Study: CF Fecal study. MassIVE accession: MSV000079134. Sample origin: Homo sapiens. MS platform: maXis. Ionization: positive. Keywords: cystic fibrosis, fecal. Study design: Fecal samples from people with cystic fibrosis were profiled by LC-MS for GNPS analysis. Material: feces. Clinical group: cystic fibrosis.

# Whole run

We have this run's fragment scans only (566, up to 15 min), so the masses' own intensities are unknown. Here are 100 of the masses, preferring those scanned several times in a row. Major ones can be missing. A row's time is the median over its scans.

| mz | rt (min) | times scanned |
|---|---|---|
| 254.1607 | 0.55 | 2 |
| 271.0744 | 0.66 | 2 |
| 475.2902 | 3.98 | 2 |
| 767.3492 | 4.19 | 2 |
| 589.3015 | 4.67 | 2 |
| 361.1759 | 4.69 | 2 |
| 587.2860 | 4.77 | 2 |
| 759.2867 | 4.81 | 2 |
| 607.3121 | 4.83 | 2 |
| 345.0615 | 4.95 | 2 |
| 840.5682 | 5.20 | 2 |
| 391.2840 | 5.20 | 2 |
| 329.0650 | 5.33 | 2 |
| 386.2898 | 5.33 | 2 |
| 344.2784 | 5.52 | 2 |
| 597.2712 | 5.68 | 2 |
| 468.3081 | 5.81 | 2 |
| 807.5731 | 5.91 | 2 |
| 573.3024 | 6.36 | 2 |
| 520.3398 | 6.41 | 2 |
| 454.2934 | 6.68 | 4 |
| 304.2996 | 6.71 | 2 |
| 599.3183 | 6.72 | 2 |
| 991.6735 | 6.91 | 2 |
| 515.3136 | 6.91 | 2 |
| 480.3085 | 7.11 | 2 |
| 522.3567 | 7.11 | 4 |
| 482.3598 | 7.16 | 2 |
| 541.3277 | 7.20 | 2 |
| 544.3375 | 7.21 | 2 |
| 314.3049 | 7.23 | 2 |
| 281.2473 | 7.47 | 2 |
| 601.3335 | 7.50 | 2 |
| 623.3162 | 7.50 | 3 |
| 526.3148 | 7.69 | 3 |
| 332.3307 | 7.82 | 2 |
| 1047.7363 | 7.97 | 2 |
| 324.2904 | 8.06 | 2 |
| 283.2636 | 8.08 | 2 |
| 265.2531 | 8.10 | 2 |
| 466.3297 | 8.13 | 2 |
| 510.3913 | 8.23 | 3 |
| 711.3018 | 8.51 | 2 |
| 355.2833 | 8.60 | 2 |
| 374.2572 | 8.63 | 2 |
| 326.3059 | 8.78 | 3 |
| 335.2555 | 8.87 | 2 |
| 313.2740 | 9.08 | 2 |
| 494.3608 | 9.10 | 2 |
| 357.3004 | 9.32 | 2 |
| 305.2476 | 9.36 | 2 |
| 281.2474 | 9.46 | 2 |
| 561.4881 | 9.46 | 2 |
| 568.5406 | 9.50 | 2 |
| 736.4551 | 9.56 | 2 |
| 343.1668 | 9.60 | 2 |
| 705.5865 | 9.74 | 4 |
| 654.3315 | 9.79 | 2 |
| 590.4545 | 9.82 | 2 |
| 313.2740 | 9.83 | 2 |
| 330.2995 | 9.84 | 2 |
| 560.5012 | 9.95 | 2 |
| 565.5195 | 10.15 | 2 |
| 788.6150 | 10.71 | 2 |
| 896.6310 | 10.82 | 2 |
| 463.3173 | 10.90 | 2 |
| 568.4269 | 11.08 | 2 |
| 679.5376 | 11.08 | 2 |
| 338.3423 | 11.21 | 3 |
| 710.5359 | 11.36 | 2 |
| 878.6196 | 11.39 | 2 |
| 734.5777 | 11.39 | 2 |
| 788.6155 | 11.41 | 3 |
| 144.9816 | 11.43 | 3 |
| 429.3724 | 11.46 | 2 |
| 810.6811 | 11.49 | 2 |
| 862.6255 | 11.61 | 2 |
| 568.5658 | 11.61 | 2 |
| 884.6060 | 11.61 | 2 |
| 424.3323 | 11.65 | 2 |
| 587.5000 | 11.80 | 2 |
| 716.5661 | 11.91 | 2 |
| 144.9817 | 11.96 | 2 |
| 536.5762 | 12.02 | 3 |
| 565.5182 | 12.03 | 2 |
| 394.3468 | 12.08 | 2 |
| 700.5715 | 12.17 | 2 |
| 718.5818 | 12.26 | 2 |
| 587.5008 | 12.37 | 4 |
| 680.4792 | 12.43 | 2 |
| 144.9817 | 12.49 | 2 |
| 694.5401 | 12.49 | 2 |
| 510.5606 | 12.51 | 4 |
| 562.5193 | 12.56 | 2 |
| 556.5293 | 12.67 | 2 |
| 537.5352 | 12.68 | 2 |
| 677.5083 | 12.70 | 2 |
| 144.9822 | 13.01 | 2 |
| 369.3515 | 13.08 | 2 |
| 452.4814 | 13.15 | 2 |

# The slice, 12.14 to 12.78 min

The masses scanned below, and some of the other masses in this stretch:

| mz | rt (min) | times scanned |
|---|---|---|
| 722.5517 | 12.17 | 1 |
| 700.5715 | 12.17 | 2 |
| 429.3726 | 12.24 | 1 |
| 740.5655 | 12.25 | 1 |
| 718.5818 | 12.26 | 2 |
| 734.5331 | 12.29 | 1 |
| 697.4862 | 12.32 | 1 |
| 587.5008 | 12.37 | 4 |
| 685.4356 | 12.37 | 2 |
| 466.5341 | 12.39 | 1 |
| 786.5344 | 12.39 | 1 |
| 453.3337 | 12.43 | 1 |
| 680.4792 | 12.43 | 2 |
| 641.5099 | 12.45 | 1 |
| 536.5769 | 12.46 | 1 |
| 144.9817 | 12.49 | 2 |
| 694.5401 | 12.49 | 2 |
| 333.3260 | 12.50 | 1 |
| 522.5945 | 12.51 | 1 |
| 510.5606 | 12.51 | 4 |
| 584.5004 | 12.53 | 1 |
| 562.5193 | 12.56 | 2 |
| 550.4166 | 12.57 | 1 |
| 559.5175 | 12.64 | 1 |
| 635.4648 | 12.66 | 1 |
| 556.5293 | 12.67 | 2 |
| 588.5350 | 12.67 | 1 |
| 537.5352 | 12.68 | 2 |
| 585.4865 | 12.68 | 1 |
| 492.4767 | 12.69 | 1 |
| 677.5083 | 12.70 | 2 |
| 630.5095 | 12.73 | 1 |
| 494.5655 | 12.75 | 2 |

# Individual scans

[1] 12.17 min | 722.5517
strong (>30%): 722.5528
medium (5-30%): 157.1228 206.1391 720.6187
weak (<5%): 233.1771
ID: Best ion formula, uncertain: C40H77NNaO8+. A better scan would help confirm this.
Peak assignments: 722.5528 precursor | 233.1771 C15H23NO+• | 206.1391 C9H20NO4+ | 157.1228 C9H17O2+

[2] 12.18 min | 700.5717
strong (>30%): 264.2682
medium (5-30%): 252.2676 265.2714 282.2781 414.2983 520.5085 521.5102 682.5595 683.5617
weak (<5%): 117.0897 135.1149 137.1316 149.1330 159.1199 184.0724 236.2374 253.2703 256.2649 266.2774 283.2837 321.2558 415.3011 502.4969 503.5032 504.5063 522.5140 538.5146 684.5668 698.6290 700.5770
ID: [M+H]+ of HexCer 18:1;O2/16:0, C40H77NO8 (rule-based lipid annotation). Double-bond positions are not determined.
Peak assignments: 700.5770 precursor | 682.5595 C40H76NO7+ loss of H2O | 520.5085 C34H66NO2+ | 282.2781 C18H36NO+ | 264.2682 C18H34N+ | 252.2676 C17H34N+

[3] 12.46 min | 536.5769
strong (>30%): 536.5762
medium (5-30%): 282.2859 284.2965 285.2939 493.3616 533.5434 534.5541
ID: Best ion formula, uncertain: C36H74NO+.

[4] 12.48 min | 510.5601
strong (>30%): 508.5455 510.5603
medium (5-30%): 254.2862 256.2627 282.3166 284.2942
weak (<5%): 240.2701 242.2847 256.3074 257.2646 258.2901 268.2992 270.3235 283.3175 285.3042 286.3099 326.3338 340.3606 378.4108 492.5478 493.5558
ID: The ion is C34H72NO+.

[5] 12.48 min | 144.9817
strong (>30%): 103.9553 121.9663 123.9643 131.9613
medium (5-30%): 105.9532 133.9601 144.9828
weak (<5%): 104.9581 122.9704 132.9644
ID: Likely inorganic or metal-containing ion.

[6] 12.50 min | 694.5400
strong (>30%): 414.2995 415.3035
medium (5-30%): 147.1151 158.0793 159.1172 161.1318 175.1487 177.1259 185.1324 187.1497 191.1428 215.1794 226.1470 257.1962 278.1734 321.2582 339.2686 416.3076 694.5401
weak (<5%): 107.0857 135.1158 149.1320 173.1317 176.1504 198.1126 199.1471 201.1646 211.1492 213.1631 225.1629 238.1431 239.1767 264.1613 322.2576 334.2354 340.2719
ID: Best ion formula, uncertain: C44H72NO5+. A better scan would help confirm this.
Peak assignments: 694.5401 precursor | 414.2995 C26H40NO3+ | 339.2686 C24H35O+ | 322.2576 C16H36NO5+ | 321.2582 C24H33+ | 278.1734 C16H24NO3+ | 225.1629 C17H21+ | 215.1794 C16H23+ | 213.1631 C16H21+ | 201.1646 C15H21+ | 199.1471 C15H19+ | 191.1428 C13H19O+ | 185.1324 C14H17+ | 177.1259 C12H17O+ | 175.1487 C13H19+ | 173.1317 C13H17+ | 161.1318 C12H17+ | 159.1172 C12H15+ | 149.1320 C11H17+ | 107.0857 C8H11+

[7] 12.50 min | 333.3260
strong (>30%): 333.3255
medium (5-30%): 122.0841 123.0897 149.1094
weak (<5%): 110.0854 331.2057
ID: Best ion formula, uncertain: C22H41N2+. A better scan would help confirm this.

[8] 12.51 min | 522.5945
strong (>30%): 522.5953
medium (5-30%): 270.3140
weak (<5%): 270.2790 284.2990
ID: The ion is C36H76N+. A better scan would help confirm this.

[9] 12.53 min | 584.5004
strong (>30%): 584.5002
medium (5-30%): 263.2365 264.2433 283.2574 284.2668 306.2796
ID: Likely formula C36H67NO3 ([M+Na]+, ion C36H67NNaO3+). This ion alone may not settle the call.
Peak assignments: 584.5002 precursor | 306.2796 C20H36NO+ | 263.2365 C18H31O+

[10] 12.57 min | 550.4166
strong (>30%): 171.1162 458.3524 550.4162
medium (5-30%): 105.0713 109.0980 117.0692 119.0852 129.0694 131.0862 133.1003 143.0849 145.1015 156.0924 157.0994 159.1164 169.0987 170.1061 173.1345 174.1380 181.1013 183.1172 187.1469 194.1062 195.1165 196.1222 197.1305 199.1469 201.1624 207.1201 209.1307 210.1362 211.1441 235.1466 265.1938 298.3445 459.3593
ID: By mass alone: 171.1162 C13H15+, 159.1164 C12H15+, 145.1015 C11H13+, 143.0849 C11H11+, 131.0862 C10H11+, 129.0694 C10H9+, 119.0852 C9H11+, 117.0692 C9H9+. Formula: undetermined. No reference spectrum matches.

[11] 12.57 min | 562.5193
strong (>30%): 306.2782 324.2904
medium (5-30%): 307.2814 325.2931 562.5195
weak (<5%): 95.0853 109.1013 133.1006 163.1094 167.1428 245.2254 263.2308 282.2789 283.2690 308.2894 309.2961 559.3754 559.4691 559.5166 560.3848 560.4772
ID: Elutes with scan 9, and together they fit one molecule, C36H67NO3, as [M+Na]+ there and [M+H]+ here. That would make the ion C36H68NO3+.
Possible structures for C36H67NO3 [M+H]+ (probability): CCCCCC=CCC=CCCCCCCCC(=O)NCCOC(=O)CCCCCCCCCCCCCCC (in silico) 0.15 | 2-(hexadecanoylamino)ethyl (9Z,12Z)-octadeca-9,12-dienoate, CCCCCC=CCC=CCCCCCCCC(=O)OCCNC(=O)CCCCCCCCCCCCCCC 0.03 | other 0.82
Peak assignments: 562.5195 precursor | 324.2904 C20H38NO2+ | 306.2782 C20H36NO+ | 282.2789 C18H36NO+

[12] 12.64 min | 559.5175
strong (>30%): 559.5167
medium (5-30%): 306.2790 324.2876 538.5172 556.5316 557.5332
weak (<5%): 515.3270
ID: The ion is C34H68N2NaO2+. This ion alone may not settle the call.

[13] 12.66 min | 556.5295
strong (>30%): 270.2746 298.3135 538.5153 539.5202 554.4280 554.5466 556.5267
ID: Best ion formula, uncertain: C34H70NO4+. Much of the strong signal is not assigned to this ion.

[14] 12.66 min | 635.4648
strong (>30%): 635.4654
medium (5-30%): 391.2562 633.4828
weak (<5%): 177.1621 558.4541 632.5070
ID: The ion is C39H64NaO5+. This ion alone may not settle the call.

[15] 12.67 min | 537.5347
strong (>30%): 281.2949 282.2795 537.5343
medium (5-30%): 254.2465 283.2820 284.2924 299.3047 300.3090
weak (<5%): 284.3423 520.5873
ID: [M+H]+ of C34H68N2O2; a weak lead is N-[2-(hexadecanoylamino)ethyl]hexadecanamide, CCCCCCCCCCCCCCCC(=O)NCCNC(=O)CCCCCCCCCCCCCCC or something close to it. Class: Fatty Acyls.
Peak assignments: 537.5343 precursor | 299.3047 C18H39N2O+ | 284.2924 C18H38NO+ | 282.2795 C18H36NO+ | 281.2949 C18H37N2+ | 254.2465 C16H32NO+

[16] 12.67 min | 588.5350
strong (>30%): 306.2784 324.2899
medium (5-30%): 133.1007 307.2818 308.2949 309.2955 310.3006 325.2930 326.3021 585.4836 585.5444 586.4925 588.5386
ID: Likely formula C38H69NO3 ([M+H]+, ion C38H70NO3+).
Possible structures for C38H69NO3 [M+H]+ (probability): CCCCCC=CCC=CCCCCCCCC(=O)NCCOC(=O)CCCCCCCC=CCCCCCCCC (in silico) 0.14 | other 0.86
Peak assignments: 588.5386 precursor | 324.2899 C20H38NO2+ | 308.2949 C20H38NO+ | 306.2784 C20H36NO+ | 133.1007 C10H13+

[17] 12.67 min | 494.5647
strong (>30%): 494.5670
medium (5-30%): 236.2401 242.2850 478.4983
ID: Best ion formula, uncertain: C34H72N+.

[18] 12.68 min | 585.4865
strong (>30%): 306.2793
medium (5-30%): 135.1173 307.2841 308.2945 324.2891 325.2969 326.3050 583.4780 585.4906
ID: The ion is C36H66NaO4+. This ion alone may not settle the call. Much of the strong signal is not assigned to this ion.

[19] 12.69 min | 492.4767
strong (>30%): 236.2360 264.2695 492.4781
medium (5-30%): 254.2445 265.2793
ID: Tentatively the lipid Cer 32:1;O2 (C32H63NO3, [M+H-H2O]+).
Peak assignments: 492.4781 precursor | 264.2695 C18H34N+ | 236.2360 C16H30N+

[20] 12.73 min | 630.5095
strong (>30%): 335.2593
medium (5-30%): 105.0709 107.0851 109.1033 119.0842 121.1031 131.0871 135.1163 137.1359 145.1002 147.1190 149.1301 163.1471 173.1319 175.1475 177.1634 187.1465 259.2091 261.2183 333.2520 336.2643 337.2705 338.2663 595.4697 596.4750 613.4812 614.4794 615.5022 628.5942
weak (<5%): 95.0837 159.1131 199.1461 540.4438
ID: [M+NH4]+ of DG 18:3_18:3, C39H64O5 (rule-based lipid annotation).
Peak assignments: 614.4794 C38H64NO5+ loss of CH4 | 613.4812 C39H65O5+ loss of NH3 | 595.4697 C39H63O4+ loss of H2O + NH3 | 540.4438 C35H58NO3+ loss of C4H10O2 | 335.2593 C21H35O3+ | 187.1465 C14H19+ | 177.1634 C13H21+ | 175.1475 C13H19+ | 173.1319 C13H17+ | 163.1471 C12H19+ | 145.1002 C11H13+ | 135.1163 C10H15+ | 119.0842 C9H11+ | 107.0851 C8H11+ | 105.0709 C8H9+

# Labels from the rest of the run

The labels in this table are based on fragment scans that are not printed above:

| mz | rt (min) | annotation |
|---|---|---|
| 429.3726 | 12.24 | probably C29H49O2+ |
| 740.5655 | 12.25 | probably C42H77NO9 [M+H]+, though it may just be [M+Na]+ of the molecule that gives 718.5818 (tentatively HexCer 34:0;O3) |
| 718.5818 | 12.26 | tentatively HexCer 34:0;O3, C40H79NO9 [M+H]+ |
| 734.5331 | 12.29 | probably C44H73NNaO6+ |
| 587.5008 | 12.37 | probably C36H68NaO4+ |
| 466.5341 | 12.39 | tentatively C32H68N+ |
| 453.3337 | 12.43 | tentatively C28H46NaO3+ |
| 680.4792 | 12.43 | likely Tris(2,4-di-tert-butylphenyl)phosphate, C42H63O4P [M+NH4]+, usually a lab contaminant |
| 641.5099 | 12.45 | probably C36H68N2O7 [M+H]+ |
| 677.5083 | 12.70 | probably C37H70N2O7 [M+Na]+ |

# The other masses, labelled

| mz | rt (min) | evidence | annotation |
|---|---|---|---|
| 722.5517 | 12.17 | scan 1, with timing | probably [M+Na]+ of the molecule that gives 700.5715 (HexCer 18:1;O2/16:0) |
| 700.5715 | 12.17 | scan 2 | HexCer 18:1;O2/16:0, C40H77NO8 [M+H]+ |
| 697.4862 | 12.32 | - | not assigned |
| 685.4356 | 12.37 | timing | probably [M+Na]+ of the molecule that gives 680.4792 (likely Tris(2,4-di-tert-butylphenyl)phosphate), usually a lab contaminant |
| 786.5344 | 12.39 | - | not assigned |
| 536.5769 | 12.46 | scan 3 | tentatively C36H74NO+ |
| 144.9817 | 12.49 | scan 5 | probably an inorganic or metal-containing ion |
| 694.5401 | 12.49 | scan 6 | tentatively C44H72NO5+ |
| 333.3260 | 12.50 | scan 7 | tentatively C22H41N2+ |
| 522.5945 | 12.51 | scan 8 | probably C36H76N+ |
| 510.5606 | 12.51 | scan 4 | probably C34H72NO+ |
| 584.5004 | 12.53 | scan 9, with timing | probably [M+Na]+ of the molecule that gives 562.5193 (C36H67NO3) |
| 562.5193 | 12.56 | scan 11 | probably C36H67NO3 [M+H]+ |
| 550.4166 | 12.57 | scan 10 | not assigned |
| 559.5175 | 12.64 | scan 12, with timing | probably [M+Na]+ of the molecule that gives 537.5352 (tentatively N-[2-(hexadecanoylamino)ethyl]hexadecanamide or an isomer), usually a lab contaminant |
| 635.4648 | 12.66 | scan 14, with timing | probably [M+Na]+ of the molecule that gives 630.5095 (DG 18:3_18:3) |
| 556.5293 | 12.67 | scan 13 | tentatively C34H70NO4+ (the spectrum may be mixed) |
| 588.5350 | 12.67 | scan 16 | probably C38H69NO3 [M+H]+ |
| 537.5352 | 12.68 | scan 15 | tentatively N-[2-(hexadecanoylamino)ethyl]hexadecanamide or an isomer, C34H68N2O2 [M+H]+, usually a lab contaminant |
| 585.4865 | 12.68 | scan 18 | probably C36H66NaO4+ (the spectrum may be mixed) |
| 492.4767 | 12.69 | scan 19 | tentatively Cer 32:1;O2, C32H63NO3 [M+H-H2O]+ |
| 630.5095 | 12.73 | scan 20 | DG 18:3_18:3, C39H64O5 [M+NH4]+ |
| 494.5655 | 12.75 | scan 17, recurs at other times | tentatively C34H72N+ (perhaps background, or a peak's tail) |

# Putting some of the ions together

- At 12.17 min, 2 masses probably come from one molecule, HexCer 18:1;O2/16:0 (C40H77NO8): 700.5715 [M+H]+ and 722.5517 [M+Na]+.
- At 12.43 min, 2 masses probably come from one molecule, likely Tris(2,4-di-tert-butylphenyl)phosphate (C42H63O4P), usually a lab contaminant: 680.4792 [M+NH4]+ and 685.4356 [M+Na]+.
- At 12.56 min, 2 masses probably come from one molecule, C36H67NO3: 562.5193 [M+H]+ and 584.5004 [M+Na]+.
- At 12.68 min, 2 masses probably come from one molecule, tentatively N-[2-(hexadecanoylamino)ethyl]hexadecanamide or an isomer (C34H68N2O2), usually a lab contaminant: 537.5352 [M+H]+ and 559.5175 [M+Na]+.
- At 12.73 min, 2 masses probably come from one molecule, DG 18:3_18:3 (C39H64O5): 630.5095 [M+NH4]+ and 635.4648 [M+Na]+.